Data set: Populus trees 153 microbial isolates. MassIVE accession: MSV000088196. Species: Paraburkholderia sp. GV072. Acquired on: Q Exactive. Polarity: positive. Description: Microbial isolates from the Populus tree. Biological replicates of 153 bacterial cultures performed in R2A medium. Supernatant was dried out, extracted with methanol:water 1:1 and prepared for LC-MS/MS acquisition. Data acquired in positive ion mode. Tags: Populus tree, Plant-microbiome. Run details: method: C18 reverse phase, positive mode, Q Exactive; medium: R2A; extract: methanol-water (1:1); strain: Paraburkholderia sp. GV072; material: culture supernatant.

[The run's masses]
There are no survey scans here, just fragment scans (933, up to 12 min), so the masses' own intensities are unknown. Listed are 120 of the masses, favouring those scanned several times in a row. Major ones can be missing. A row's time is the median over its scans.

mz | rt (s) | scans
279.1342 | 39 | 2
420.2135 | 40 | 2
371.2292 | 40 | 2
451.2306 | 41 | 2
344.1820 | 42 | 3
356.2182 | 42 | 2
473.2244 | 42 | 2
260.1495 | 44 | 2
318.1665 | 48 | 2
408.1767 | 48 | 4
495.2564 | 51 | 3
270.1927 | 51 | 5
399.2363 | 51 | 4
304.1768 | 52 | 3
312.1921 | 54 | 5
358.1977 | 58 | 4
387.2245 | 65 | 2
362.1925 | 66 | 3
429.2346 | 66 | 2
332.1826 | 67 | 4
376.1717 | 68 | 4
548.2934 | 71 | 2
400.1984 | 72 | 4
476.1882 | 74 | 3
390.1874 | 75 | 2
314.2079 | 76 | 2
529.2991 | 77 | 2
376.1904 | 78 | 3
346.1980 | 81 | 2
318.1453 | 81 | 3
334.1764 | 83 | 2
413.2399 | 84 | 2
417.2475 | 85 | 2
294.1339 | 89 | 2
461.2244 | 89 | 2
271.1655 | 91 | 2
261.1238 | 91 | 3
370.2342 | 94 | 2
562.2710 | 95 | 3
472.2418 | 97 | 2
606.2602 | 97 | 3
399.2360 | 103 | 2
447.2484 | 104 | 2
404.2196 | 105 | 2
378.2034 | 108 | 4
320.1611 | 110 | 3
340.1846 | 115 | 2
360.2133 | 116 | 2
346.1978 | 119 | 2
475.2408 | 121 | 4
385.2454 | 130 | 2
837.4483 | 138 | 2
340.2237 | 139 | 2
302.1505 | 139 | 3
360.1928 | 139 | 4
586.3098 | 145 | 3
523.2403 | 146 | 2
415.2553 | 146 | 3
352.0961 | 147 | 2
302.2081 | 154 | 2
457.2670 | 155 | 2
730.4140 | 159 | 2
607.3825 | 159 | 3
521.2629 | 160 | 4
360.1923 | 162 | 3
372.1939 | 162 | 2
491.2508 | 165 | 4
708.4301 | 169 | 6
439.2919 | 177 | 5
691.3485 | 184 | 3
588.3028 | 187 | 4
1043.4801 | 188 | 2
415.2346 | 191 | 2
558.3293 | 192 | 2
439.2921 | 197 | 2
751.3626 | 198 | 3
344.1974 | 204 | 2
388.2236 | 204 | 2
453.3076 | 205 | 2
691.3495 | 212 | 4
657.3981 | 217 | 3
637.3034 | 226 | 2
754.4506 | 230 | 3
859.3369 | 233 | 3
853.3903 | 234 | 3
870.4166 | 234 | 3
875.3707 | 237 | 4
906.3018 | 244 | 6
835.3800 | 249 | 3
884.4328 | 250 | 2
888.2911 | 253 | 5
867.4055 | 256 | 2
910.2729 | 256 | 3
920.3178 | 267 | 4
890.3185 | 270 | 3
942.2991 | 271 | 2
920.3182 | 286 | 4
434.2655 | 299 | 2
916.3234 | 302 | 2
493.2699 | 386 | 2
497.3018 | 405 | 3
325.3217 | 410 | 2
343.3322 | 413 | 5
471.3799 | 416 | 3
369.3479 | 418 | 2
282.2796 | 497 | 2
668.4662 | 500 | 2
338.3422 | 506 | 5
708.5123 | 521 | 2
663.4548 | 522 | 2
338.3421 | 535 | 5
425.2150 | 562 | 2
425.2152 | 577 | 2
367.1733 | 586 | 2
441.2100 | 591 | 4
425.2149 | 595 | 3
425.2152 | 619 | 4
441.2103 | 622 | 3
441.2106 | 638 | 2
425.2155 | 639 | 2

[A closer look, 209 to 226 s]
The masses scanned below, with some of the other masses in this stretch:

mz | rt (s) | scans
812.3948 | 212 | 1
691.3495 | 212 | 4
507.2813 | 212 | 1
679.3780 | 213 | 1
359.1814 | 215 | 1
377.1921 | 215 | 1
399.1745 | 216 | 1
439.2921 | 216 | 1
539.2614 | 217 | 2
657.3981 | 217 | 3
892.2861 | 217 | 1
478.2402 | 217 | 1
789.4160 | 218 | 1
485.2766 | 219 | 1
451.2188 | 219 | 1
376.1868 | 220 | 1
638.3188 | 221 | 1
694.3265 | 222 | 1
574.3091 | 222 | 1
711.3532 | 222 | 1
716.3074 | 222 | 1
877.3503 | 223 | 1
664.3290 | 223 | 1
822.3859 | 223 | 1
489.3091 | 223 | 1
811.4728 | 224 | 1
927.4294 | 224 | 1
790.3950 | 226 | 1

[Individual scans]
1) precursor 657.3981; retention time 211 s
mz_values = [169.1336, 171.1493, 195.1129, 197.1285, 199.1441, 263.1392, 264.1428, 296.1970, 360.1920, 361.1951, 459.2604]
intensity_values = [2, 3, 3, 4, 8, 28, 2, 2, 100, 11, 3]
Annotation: [M+H]+ of C34H52N6O7; probably CC(C)C(N)C(=O)NC(C(=O)NC(C(=O)N1CCCC1C(=O)N1CCCC1C(=O)NC(Cc1ccccc1)C(=O)O)C(C)C)C(C)C or a near isomer. Likely class: Polypeptides.
Peaks:
197.1285 C10H17N2O2+
199.1441 C10H19N2O2+
263.1392 C14H19N2O3+
360.1920 C19H26N3O4+

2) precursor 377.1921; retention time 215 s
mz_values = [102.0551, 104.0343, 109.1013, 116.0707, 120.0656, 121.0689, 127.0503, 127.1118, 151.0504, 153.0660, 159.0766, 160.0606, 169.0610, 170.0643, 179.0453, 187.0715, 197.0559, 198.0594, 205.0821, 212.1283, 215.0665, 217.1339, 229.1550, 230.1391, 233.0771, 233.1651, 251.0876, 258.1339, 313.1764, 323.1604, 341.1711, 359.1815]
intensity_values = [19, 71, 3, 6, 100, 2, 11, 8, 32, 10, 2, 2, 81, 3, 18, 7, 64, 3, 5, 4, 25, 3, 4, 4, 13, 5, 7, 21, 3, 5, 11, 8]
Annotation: C16H29N2O8+; most likely C16H28N2O8 as [M+H]+. No structure assigned.
Peaks:
102.0551 C4H8NO2+
104.0343 C3H6NO3+
116.0707 C5H10NO2+
127.0503 C5H7N2O2+
127.1118 C8H15O+
151.0504 C7H7N2O2+
153.0660 C7H9N2O2+
169.0610 C7H9N2O3+
179.0453 C8H7N2O3+
187.0715 C7H11N2O4+
197.0559 C8H9N2O4+
205.0821 C7H13N2O5+
215.0665 C8H11N2O5+
230.1391 C11H20NO4+
233.0771 C8H13N2O6+
233.1651 C14H21N2O+
251.0876 C8H15N2O7+
258.1339 C12H20NO5+
323.1604 C16H23N2O5+
341.1711 C16H25N2O6+
359.1815 C16H27N2O7+

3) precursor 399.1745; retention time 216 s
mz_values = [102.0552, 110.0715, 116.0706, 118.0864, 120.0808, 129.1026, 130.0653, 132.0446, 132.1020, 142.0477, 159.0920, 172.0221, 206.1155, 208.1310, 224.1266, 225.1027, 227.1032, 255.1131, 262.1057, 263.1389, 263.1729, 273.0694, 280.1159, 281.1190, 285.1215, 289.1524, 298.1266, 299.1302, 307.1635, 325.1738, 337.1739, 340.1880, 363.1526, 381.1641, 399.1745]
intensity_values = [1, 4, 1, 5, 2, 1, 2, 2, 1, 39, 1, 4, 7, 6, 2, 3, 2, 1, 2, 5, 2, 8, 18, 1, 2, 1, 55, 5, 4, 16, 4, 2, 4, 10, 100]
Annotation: Appears at about the same time as scan 2, and the two masses fit one molecule, C16H28N2O8, as [M+H]+ there and [M+Na]+ here. So this ion is probably C16H28N2NaO8+.
Peaks:
118.0864 C5H12NO2+
142.0477 C4H9NNaO3+
172.0221 C4H7NNaO5+
206.1155 C10H17NNaO2+
208.1310 C10H19NNaO2+
224.1266 C10H19NNaO3+
225.1027 C14H13N2O+
227.1032 C10H15N2O4+
263.1389 C14H19N2O3+
273.0694 C8H14N2NaO7+
280.1159 C12H19NNaO5+
298.1266 C12H21NNaO6+
307.1635 C14H24N2NaO4+
325.1738 C14H26N2NaO5+
337.1739 C15H26N2NaO5+
381.1641 C16H26N2NaO7+
399.1745 C16H28N2NaO8+ precursor
Chance of each structure for C16H28N2O8 [M+Na]+:
CCCCCCCC(=O)NC(C(=O)NC(C(=O)O)C(C)O)C(O)C(=O)O (in silico), p=10%
something else, p=90%

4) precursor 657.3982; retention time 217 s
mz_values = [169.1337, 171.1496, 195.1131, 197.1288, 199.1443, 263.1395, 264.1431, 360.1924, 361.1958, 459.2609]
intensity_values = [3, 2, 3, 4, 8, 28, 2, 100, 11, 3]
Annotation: [M+H]+ of C34H52N6O7; probably CC(C)C(N)C(=O)NC(C(=O)NC(C(=O)N1CCCC1C(=O)N1CCCC1C(=O)NC(Cc1ccccc1)C(=O)O)C(C)C)C(C)C or a near isomer. Likely class: Polypeptides.
Peaks:
199.1443 C10H19N2O2+
263.1395 C14H19N2O3+
360.1924 C19H26N3O4+

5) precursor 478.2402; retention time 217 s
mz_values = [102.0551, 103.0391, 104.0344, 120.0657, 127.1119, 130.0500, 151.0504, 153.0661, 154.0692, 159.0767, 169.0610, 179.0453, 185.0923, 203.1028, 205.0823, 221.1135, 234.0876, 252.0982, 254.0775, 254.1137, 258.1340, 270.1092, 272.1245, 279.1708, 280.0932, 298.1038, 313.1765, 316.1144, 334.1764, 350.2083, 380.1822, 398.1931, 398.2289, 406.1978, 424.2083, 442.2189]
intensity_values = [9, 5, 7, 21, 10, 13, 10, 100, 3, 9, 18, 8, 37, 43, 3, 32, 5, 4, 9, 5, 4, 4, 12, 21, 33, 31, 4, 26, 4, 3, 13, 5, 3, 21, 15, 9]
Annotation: C20H36N3O10+; most likely C20H35N3O10 as [M+H]+. No structure assigned.
Peaks:
102.0551 C4H8NO2+
103.0391 C4H7O3+
104.0344 C3H6NO3+
127.1119 C8H15O+
130.0500 C5H8NO3+
151.0504 C7H7N2O2+
153.0661 C7H9N2O2+
159.0767 C6H11N2O3+
169.0610 C7H9N2O3+
179.0453 C8H7N2O3+
185.0923 C8H13N2O3+
203.1028 C8H15N2O4+
221.1135 C8H17N2O5+
234.0876 C11H12N3O3+
254.0775 C10H12N3O5+
254.1137 C11H16N3O4+
272.1245 C11H18N3O5+
279.1708 C15H23N2O3+
316.1144 C12H18N3O7+
380.1822 C18H26N3O6+
398.1931 C18H28N3O7+
406.1978 C20H28N3O6+
424.2083 C20H30N3O7+
442.2189 C20H32N3O8+

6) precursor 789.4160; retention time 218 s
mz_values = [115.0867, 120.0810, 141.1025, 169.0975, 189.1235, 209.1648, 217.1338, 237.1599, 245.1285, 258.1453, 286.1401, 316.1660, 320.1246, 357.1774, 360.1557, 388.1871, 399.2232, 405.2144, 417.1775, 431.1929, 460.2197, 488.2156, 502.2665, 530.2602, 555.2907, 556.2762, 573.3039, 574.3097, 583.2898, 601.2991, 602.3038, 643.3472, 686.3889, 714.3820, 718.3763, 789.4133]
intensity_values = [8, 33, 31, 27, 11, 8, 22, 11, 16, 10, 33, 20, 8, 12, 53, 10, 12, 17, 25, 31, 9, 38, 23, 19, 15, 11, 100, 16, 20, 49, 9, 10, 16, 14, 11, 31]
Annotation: Best ion formula, uncertain: C37H57N8O11+.
Peaks:
115.0867 C5H11N2O+
141.1025 C7H13N2O+
169.0975 C8H13N2O2+
189.1235 C8H17N2O3+
209.1648 C12H21N2O+
217.1338 C13H17N2O+
237.1599 C13H21N2O2+
245.1285 C14H17N2O2+
258.1453 C11H20N3O4+
286.1401 C12H20N3O5+
316.1660 C17H22N3O3+
320.1246 C15H18N3O5+
357.1774 C15H25N4O6+
360.1557 C18H22N3O5+
388.1871 C20H26N3O5+
488.2156 C23H30N5O7+
601.2991 C29H41N6O8+
686.3889 C34H52N7O8+
714.3820 C35H52N7O9+
718.3763 C34H52N7O10+
789.4133 C37H57N8O11+ precursor

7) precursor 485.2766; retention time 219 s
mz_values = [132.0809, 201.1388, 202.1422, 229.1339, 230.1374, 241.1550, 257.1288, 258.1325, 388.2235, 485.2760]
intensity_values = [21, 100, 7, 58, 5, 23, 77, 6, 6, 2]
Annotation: C26H37N4O5+; most likely C26H36N4O5 as [M+H]+. No structure assigned.
Peaks:
132.0809 C9H10N+
201.1388 C13H17N2+
229.1339 C14H17N2O+
241.1550 C12H21N2O3+
257.1288 C15H17N2O2+
388.2235 C21H30N3O4+
485.2760 C26H37N4O5+ precursor

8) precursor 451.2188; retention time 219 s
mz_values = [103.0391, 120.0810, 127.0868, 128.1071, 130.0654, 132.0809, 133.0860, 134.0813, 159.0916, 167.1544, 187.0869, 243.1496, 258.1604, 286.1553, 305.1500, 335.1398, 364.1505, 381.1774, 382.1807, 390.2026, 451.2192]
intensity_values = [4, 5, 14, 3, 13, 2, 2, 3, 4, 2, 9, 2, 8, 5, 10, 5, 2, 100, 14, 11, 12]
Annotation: By mass alone: 130.0654 C9H8N+, 127.0868 C6H11N2O+. Tentative formulas, best first: C21H31N4O7+, score 0.12. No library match.

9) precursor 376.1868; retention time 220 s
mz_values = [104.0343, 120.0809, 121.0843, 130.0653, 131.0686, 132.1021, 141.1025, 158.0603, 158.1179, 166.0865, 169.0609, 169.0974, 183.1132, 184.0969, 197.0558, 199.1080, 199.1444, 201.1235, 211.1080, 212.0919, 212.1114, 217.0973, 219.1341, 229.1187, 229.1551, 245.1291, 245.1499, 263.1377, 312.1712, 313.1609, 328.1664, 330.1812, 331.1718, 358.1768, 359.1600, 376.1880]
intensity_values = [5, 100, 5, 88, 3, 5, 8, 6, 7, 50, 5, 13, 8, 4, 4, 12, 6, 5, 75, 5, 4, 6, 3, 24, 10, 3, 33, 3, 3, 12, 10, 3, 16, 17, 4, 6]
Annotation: Composition C19H26N3O5+; not identified further.
Peaks:
104.0343 C3H6NO3+
130.0653 C9H8N+
132.1021 C6H14NO2+
141.1025 C7H13N2O+
158.0603 C10H8NO+
158.1179 C8H16NO2+
166.0865 C9H12NO2+
169.0609 C7H9N2O3+
169.0974 C8H13N2O2+
183.1132 C9H15N2O2+
184.0969 C9H14NO3+
197.0558 C8H9N2O4+
199.1080 C9H15N2O3+
199.1444 C10H19N2O2+
201.1235 C9H17N2O3+
211.1080 C10H15N2O3+
212.0919 C10H14NO4+
217.0973 C12H13N2O2+
229.1187 C10H17N2O4+
229.1551 C11H21N2O3+
245.1499 C11H21N2O4+
328.1664 C18H22N3O3+
358.1768 C19H24N3O4+
376.1880 C19H26N3O5+ precursor

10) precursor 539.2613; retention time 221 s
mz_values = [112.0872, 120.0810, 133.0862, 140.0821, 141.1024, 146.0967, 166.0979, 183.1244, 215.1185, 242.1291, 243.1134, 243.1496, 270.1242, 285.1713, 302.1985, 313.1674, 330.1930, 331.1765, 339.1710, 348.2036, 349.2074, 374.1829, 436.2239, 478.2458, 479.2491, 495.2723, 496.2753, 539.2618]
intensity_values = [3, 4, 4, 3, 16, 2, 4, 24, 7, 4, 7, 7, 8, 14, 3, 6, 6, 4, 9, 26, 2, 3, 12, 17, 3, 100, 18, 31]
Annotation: C27H35N6O6+; most likely C27H34N6O6 as [M+H]+. No structure assigned. Likely class: Carboxylic acids and derivatives.
Peaks:
141.1024 C7H13N2O+
166.0979 C8H12N3O+
183.1244 C8H15N4O+
215.1185 C13H15N2O+
243.1134 C14H15N2O2+
243.1496 C15H19N2O+
270.1242 C15H16N3O2+
285.1713 C16H21N4O+
330.1930 C17H24N5O2+
339.1710 C20H23N2O3+
348.2036 C17H26N5O3+
436.2239 C25H30N3O4+
478.2458 C26H32N5O4+
495.2723 C26H35N6O4+
539.2618 C27H35N6O6+ precursor

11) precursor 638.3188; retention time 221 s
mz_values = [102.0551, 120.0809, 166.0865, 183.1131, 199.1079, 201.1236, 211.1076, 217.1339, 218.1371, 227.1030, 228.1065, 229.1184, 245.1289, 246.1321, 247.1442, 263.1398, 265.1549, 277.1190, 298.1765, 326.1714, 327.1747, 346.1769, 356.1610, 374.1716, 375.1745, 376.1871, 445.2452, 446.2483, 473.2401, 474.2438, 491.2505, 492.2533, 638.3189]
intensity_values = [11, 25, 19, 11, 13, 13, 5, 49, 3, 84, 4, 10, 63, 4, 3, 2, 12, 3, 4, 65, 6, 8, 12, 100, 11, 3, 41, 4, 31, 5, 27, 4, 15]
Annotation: C33H44N5O8+; most likely C33H43N5O8 as [M+H]+. No structure assigned.
Peaks:
102.0551 C4H8NO2+
166.0865 C9H12NO2+
183.1131 C9H15N2O2+
199.1079 C9H15N2O3+
201.1236 C9H17N2O3+
211.1076 C10H15N2O3+
217.1339 C13H17N2O+
227.1030 C10H15N2O4+
229.1184 C10H17N2O4+
245.1289 C14H17N2O2+
265.1549 C14H21N2O3+
326.1714 C15H24N3O5+
346.1769 C18H24N3O4+
356.1610 C19H22N3O4+
374.1716 C19H24N3O5+
445.2452 C23H33N4O5+
473.2401 C24H33N4O6+
491.2505 C24H35N4O7+
638.3189 C33H44N5O8+ precursor
Chance of each structure for C33H43N5O8 [M+H]+:
CC(C)C(NC(=O)C(CCC(=O)O)NC(=O)C1CCCN1C(=O)C(N)Cc1ccccc1)C(=O)NC(Cc1ccccc1)C(=O)O (in silico), p=22%
something else, p=78%

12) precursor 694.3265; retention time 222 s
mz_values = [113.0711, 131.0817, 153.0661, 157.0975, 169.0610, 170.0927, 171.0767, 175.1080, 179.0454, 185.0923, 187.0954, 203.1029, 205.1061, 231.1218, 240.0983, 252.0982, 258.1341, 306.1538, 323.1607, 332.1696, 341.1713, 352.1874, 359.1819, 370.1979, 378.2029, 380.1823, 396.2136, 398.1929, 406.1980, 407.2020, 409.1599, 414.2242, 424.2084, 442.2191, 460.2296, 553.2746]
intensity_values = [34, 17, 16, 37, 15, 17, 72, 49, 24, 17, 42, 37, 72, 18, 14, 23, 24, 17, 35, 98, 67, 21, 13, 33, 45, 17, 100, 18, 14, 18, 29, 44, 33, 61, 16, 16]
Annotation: Level 4: C36H44FN5O8 | [M+H]+.
Peaks:
113.0711 C5H9N2O+
131.0817 C5H11N2O2+
153.0661 C7H9N2O2+
157.0975 C7H13N2O2+
169.0610 C7H9N2O3+
170.0927 C7H12N3O2+
171.0767 C7H11N2O3+
175.1080 C7H15N2O3+
179.0454 C8H7N2O3+
185.0923 C8H13N2O3+
203.1029 C8H15N2O4+
240.0983 C10H14N3O4+
252.0982 C11H14N3O4+
258.1341 C12H20NO5+
323.1607 C16H23N2O5+
460.2296 C29H31FNO3+
553.2746 C34H36FN3O3+•

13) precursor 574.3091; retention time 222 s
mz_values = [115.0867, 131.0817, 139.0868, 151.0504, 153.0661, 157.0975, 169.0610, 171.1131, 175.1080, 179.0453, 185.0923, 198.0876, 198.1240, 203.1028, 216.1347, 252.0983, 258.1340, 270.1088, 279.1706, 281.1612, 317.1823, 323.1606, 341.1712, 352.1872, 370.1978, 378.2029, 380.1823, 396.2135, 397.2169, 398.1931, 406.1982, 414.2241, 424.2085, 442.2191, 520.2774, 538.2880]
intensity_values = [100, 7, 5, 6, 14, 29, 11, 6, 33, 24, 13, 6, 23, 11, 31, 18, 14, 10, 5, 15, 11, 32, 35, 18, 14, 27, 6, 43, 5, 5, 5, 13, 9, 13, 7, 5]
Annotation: C25H44N5O10+; most likely C25H43N5O10 as [M+H]+. No structure assigned.
Peaks:
115.0867 C5H11N2O+
131.0817 C5H11N2O2+
139.0868 C7H11N2O+
151.0504 C7H7N2O2+
153.0661 C7H9N2O2+
157.0975 C7H13N2O2+
169.0610 C7H9N2O3+
171.1131 C8H15N2O2+
175.1080 C7H15N2O3+
179.0453 C8H7N2O3+
185.0923 C8H13N2O3+
198.0876 C8H12N3O3+
198.1240 C9H16N3O2+
203.1028 C8H15N2O4+
216.1347 C9H18N3O3+
252.0983 C11H14N3O4+
258.1340 C12H20NO5+
270.1088 C11H16N3O5+
279.1706 C15H23N2O3+
281.1612 C13H21N4O3+
317.1823 C13H25N4O5+
323.1606 C16H23N2O5+
341.1712 C16H25N2O6+
352.1872 C17H26N3O5+
370.1978 C17H28N3O6+
378.2029 C19H28N3O5+
380.1823 C18H26N3O6+
396.2135 C19H30N3O6+
398.1931 C18H28N3O7+
414.2241 C19H32N3O7+
424.2085 C20H30N3O7+
442.2191 C20H32N3O8+
520.2774 C25H38N5O7+
538.2880 C25H40N5O8+

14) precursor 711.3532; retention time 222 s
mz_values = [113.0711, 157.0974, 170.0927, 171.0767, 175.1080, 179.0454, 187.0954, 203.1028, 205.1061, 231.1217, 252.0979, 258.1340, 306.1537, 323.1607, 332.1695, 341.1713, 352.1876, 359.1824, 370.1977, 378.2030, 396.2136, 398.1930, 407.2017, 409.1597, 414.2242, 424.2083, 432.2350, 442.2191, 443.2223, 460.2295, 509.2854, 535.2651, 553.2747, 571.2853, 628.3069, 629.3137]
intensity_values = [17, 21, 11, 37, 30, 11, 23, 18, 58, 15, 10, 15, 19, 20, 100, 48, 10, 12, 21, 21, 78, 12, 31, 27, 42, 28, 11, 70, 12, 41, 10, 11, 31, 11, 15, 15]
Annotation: Elutes with scan 12, and together they fit one molecule, C36H44FN5O8, as [M+H]+ there and [M+NH4]+ here. From this scan alone: By mass alone: 171.0767 C7H11N2O3+, 170.0927 C7H12N3O2+, 157.0974 C7H13N2O2+, 113.0711 C5H9N2O+. No confident formula. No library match.

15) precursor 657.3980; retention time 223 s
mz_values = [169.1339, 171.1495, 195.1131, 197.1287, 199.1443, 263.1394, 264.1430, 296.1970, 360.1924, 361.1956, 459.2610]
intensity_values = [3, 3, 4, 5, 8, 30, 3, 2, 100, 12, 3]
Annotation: [M+H]+ of C34H52N6O7; probably CC(C)C(N)C(=O)NC(C(=O)NC(C(=O)N1CCCC1C(=O)N1CCCC1C(=O)NC(Cc1ccccc1)C(=O)O)C(C)C)C(C)C or a near isomer. Likely class: Polypeptides.
Peaks:
197.1287 C10H17N2O2+
199.1443 C10H19N2O2+
263.1394 C14H19N2O3+
360.1924 C19H26N3O4+

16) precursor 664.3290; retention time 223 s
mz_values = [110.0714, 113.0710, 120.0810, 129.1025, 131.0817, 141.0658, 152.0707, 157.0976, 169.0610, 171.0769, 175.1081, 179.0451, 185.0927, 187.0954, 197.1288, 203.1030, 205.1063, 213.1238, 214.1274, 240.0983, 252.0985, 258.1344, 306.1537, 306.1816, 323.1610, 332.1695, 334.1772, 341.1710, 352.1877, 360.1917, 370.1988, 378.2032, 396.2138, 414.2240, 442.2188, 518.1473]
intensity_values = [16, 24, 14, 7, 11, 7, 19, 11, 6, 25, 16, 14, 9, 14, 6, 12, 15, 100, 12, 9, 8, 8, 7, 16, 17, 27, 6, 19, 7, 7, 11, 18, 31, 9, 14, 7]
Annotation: By mass alone: 171.0769 C7H11N2O3+, 169.0610 C7H9N2O3+, 157.0976 C7H13N2O2+, 152.0707 C8H10NO2+, 141.0658 C6H9N2O2+, 131.0817 C5H11N2O2+, 113.0710 C5H9N2O+, 110.0714 C5H8N3+. Possible markers: 110.0714 (histidine immonium). No confident formula. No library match.

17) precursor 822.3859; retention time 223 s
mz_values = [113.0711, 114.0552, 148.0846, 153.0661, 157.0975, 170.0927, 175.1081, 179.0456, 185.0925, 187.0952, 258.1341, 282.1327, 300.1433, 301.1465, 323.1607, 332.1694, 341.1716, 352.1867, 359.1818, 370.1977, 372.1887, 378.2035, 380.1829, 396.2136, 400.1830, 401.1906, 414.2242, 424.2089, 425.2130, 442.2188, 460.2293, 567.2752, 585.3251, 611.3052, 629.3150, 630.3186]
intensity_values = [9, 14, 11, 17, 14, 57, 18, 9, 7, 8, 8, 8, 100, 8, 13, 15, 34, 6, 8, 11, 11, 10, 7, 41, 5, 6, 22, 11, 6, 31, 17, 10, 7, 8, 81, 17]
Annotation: By mass alone: 170.0927 C7H12N3O2+, 157.0975 C7H13N2O2+, 153.0661 C7H9N2O2+, 114.0552 C5H8NO2+, 113.0711 C5H9N2O+. No confident formula. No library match.

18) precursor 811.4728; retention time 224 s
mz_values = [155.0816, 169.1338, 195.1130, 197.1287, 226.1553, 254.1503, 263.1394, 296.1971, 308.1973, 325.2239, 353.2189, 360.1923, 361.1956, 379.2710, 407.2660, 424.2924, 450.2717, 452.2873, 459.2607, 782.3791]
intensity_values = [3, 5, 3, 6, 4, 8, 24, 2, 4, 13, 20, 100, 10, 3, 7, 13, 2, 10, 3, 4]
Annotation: Best ion formula, uncertain: C41H63N8O9+.
Peaks:
169.1338 C9H17N2O+
197.1287 C10H17N2O2+
226.1553 C11H20N3O2+
254.1503 C12H20N3O3+
263.1394 C14H19N2O3+
308.1973 C16H26N3O3+
325.2239 C16H29N4O3+
353.2189 C17H29N4O4+
360.1923 C19H26N3O4+
424.2924 C21H38N5O4+

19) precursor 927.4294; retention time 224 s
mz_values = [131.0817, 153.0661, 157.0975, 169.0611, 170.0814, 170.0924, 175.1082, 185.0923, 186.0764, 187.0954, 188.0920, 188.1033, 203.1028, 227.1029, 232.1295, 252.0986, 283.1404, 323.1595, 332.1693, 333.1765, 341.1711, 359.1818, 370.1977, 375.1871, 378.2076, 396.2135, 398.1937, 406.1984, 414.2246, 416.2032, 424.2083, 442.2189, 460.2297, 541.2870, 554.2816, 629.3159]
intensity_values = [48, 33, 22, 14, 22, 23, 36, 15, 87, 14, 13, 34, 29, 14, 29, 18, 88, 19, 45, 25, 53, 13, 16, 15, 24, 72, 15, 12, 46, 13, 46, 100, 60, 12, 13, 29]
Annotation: By mass alone: 170.0924 C7H12N3O2+, 170.0814 C8H12NO3+, 169.0611 C7H9N2O3+, 157.0975 C7H13N2O2+, 153.0661 C7H9N2O2+, 131.0817 C5H11N2O2+. No confident formula. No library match.

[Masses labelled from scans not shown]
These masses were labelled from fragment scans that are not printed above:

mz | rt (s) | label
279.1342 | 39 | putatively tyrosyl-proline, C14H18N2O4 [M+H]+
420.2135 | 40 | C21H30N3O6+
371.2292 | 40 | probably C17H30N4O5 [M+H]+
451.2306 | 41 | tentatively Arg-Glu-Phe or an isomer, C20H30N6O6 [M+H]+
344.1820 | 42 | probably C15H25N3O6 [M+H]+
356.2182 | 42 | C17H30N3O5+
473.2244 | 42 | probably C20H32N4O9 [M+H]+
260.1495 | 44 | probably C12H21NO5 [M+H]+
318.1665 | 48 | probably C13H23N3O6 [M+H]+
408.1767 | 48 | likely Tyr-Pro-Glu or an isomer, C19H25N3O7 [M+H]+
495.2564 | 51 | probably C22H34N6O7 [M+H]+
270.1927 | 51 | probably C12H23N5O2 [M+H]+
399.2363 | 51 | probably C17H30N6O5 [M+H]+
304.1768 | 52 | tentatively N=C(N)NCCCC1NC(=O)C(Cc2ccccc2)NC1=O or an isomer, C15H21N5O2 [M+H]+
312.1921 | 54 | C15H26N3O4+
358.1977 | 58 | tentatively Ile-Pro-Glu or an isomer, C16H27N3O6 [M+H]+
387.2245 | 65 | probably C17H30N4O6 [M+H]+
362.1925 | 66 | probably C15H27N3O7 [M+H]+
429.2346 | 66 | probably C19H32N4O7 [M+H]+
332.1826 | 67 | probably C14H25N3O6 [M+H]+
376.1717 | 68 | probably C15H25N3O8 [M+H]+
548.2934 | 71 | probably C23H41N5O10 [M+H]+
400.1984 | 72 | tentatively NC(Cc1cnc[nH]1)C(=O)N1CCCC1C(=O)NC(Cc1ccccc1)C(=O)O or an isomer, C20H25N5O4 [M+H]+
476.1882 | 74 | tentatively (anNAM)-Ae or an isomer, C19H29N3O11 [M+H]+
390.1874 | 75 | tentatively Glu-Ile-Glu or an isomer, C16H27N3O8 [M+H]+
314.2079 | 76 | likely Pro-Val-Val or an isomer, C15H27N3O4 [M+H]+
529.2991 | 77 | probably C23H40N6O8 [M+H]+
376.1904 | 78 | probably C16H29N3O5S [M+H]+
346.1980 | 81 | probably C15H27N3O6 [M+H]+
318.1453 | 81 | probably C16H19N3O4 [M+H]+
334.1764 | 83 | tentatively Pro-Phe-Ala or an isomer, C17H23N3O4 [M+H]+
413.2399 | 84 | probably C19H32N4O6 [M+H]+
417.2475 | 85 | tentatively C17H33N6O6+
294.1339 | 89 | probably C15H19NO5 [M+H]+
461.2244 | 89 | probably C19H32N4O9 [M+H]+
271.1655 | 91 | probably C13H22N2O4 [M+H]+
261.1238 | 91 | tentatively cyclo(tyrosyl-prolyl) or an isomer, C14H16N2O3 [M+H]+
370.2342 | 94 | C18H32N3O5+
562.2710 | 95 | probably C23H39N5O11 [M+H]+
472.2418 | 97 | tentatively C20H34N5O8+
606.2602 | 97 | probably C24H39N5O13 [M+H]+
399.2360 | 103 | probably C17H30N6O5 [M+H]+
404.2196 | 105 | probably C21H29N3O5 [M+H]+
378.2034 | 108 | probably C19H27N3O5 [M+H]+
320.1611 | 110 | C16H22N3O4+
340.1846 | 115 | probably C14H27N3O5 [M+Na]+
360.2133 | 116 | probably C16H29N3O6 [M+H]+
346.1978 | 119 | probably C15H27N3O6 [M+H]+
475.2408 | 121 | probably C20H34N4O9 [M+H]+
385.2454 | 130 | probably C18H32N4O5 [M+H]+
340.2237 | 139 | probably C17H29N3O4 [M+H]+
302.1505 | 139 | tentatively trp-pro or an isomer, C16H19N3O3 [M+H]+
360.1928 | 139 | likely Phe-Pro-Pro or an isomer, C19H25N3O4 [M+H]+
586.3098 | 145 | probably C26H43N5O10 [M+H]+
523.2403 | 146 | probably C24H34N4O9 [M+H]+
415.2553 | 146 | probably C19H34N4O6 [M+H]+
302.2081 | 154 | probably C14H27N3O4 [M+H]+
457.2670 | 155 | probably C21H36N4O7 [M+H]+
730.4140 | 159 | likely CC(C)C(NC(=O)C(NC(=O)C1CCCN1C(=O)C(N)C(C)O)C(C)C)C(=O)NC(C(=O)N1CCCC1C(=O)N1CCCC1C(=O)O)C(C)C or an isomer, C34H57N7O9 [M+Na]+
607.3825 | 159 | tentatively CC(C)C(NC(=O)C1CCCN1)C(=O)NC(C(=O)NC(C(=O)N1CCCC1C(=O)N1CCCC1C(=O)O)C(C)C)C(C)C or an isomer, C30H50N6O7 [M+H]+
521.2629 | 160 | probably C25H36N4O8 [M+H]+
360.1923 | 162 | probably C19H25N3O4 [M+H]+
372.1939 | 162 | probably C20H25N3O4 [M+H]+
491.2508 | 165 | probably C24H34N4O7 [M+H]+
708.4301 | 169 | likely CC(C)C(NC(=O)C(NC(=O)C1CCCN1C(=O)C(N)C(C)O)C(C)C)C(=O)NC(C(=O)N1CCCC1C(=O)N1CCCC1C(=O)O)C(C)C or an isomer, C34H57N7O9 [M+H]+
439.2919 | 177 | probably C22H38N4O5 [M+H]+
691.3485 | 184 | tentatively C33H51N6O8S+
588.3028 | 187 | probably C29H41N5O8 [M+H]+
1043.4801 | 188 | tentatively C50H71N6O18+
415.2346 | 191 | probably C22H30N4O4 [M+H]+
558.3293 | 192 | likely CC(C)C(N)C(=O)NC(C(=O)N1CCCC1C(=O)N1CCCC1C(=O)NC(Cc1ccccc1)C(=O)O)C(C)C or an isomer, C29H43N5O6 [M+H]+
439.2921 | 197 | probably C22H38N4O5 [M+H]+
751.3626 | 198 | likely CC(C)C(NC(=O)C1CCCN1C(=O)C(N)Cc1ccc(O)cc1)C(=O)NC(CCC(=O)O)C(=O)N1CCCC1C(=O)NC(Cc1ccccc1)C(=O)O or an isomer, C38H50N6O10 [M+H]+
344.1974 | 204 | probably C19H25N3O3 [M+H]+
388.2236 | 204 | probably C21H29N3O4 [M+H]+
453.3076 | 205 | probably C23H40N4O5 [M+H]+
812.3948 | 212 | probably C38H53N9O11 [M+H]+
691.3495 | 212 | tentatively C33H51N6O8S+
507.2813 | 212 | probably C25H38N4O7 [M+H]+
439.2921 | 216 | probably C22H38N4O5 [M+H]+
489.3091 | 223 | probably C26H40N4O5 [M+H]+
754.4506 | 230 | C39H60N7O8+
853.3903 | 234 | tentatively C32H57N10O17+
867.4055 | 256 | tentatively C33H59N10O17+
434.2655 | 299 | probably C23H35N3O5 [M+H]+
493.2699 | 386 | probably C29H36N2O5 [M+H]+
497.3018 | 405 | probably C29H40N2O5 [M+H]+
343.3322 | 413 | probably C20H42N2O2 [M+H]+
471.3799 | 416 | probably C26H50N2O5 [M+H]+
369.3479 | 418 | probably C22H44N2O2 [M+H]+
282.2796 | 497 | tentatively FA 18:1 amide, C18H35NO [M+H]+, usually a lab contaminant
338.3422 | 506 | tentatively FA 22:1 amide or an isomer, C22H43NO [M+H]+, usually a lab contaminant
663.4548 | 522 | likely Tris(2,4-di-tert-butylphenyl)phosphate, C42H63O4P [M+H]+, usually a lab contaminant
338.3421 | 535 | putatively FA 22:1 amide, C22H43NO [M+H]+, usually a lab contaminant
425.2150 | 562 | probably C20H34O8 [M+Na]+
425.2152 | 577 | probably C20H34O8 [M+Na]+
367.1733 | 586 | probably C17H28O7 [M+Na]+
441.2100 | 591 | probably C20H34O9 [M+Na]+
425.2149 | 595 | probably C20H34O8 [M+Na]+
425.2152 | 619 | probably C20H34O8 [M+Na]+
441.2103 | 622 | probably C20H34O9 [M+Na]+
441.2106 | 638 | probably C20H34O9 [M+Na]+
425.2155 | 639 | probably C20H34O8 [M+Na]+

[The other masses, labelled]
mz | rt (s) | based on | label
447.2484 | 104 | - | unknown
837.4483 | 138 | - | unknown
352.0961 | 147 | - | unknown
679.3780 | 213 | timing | probably [M+Na]+ of the molecule that gives 657.3981 (C34H52N6O7)
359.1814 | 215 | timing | probably [M+H-H2O]+ of the molecule that gives 377.1921 (C16H28N2O8)
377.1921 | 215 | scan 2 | probably C16H28N2O8 [M+H]+
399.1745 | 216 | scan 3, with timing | probably [M+Na]+ of the molecule that gives 377.1921 (C16H28N2O8)
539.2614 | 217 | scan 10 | probably C27H34N6O6 [M+H]+
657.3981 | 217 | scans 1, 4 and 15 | likely CC(C)C(N)C(=O)NC(C(=O)NC(C(=O)N1CCCC1C(=O)N1CCCC1C(=O)NC(Cc1ccccc1)C(=O)O)C(C)C)C(C)C or an isomer, C34H52N6O7 [M+H]+
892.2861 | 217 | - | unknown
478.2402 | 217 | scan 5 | probably C20H35N3O10 [M+H]+
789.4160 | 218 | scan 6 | tentatively C37H57N8O11+
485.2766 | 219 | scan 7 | probably C26H36N4O5 [M+H]+
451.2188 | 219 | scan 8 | unknown
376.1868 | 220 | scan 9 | C19H26N3O5+
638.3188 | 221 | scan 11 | probably C33H43N5O8 [M+H]+
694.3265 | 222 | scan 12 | probably C36H44FN5O8 [M+H]+
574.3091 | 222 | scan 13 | probably C25H43N5O10 [M+H]+
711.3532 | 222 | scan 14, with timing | probably [M+NH4]+ of the molecule that gives 694.3265 (C36H44FN5O8)
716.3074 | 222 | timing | probably [M+Na]+ of the molecule that gives 694.3265 (C36H44FN5O8)
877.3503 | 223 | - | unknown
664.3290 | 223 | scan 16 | unknown
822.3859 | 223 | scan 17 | unknown
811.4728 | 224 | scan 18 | tentatively C41H63N8O9+
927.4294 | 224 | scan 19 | unknown
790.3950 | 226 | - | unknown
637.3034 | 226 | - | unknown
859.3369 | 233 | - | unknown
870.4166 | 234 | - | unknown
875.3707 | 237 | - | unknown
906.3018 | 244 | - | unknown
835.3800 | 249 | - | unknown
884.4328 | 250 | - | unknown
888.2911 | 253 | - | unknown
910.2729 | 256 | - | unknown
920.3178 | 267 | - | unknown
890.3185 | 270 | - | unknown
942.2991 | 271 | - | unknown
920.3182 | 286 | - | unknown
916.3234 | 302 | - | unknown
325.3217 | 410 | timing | probably [M+H-H2O]+ of the molecule that gives 343.3322 (C20H42N2O2)
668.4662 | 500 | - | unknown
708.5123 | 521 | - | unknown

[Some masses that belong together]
- At 215 s, 3 masses probably come from one molecule, C16H28N2O8: 377.1921 [M+H]+, 399.1745 [M+Na]+ and 359.1814 [M+H-H2O]+.
- At 217 s, 2 masses probably come from one molecule, likely CC(C)C(N)C(=O)NC(C(=O)NC(C(=O)N1CCCC1C(=O)N1CCCC1C(=O)NC(Cc1ccccc1)C(=O)O)C(C)C)C(C)C or an isomer (C34H52N6O7): 657.3981 [M+H]+ and 679.3780 [M+Na]+.
- At 222 s, 3 masses probably come from one molecule, C36H44FN5O8: 694.3265 [M+H]+, 716.3074 [M+Na]+ and 711.3532 [M+NH4]+.
- At 413 s, 2 masses probably come from one molecule, C20H42N2O2: 343.3322 [M+H]+ and 325.3217 [M+H-H2O]+.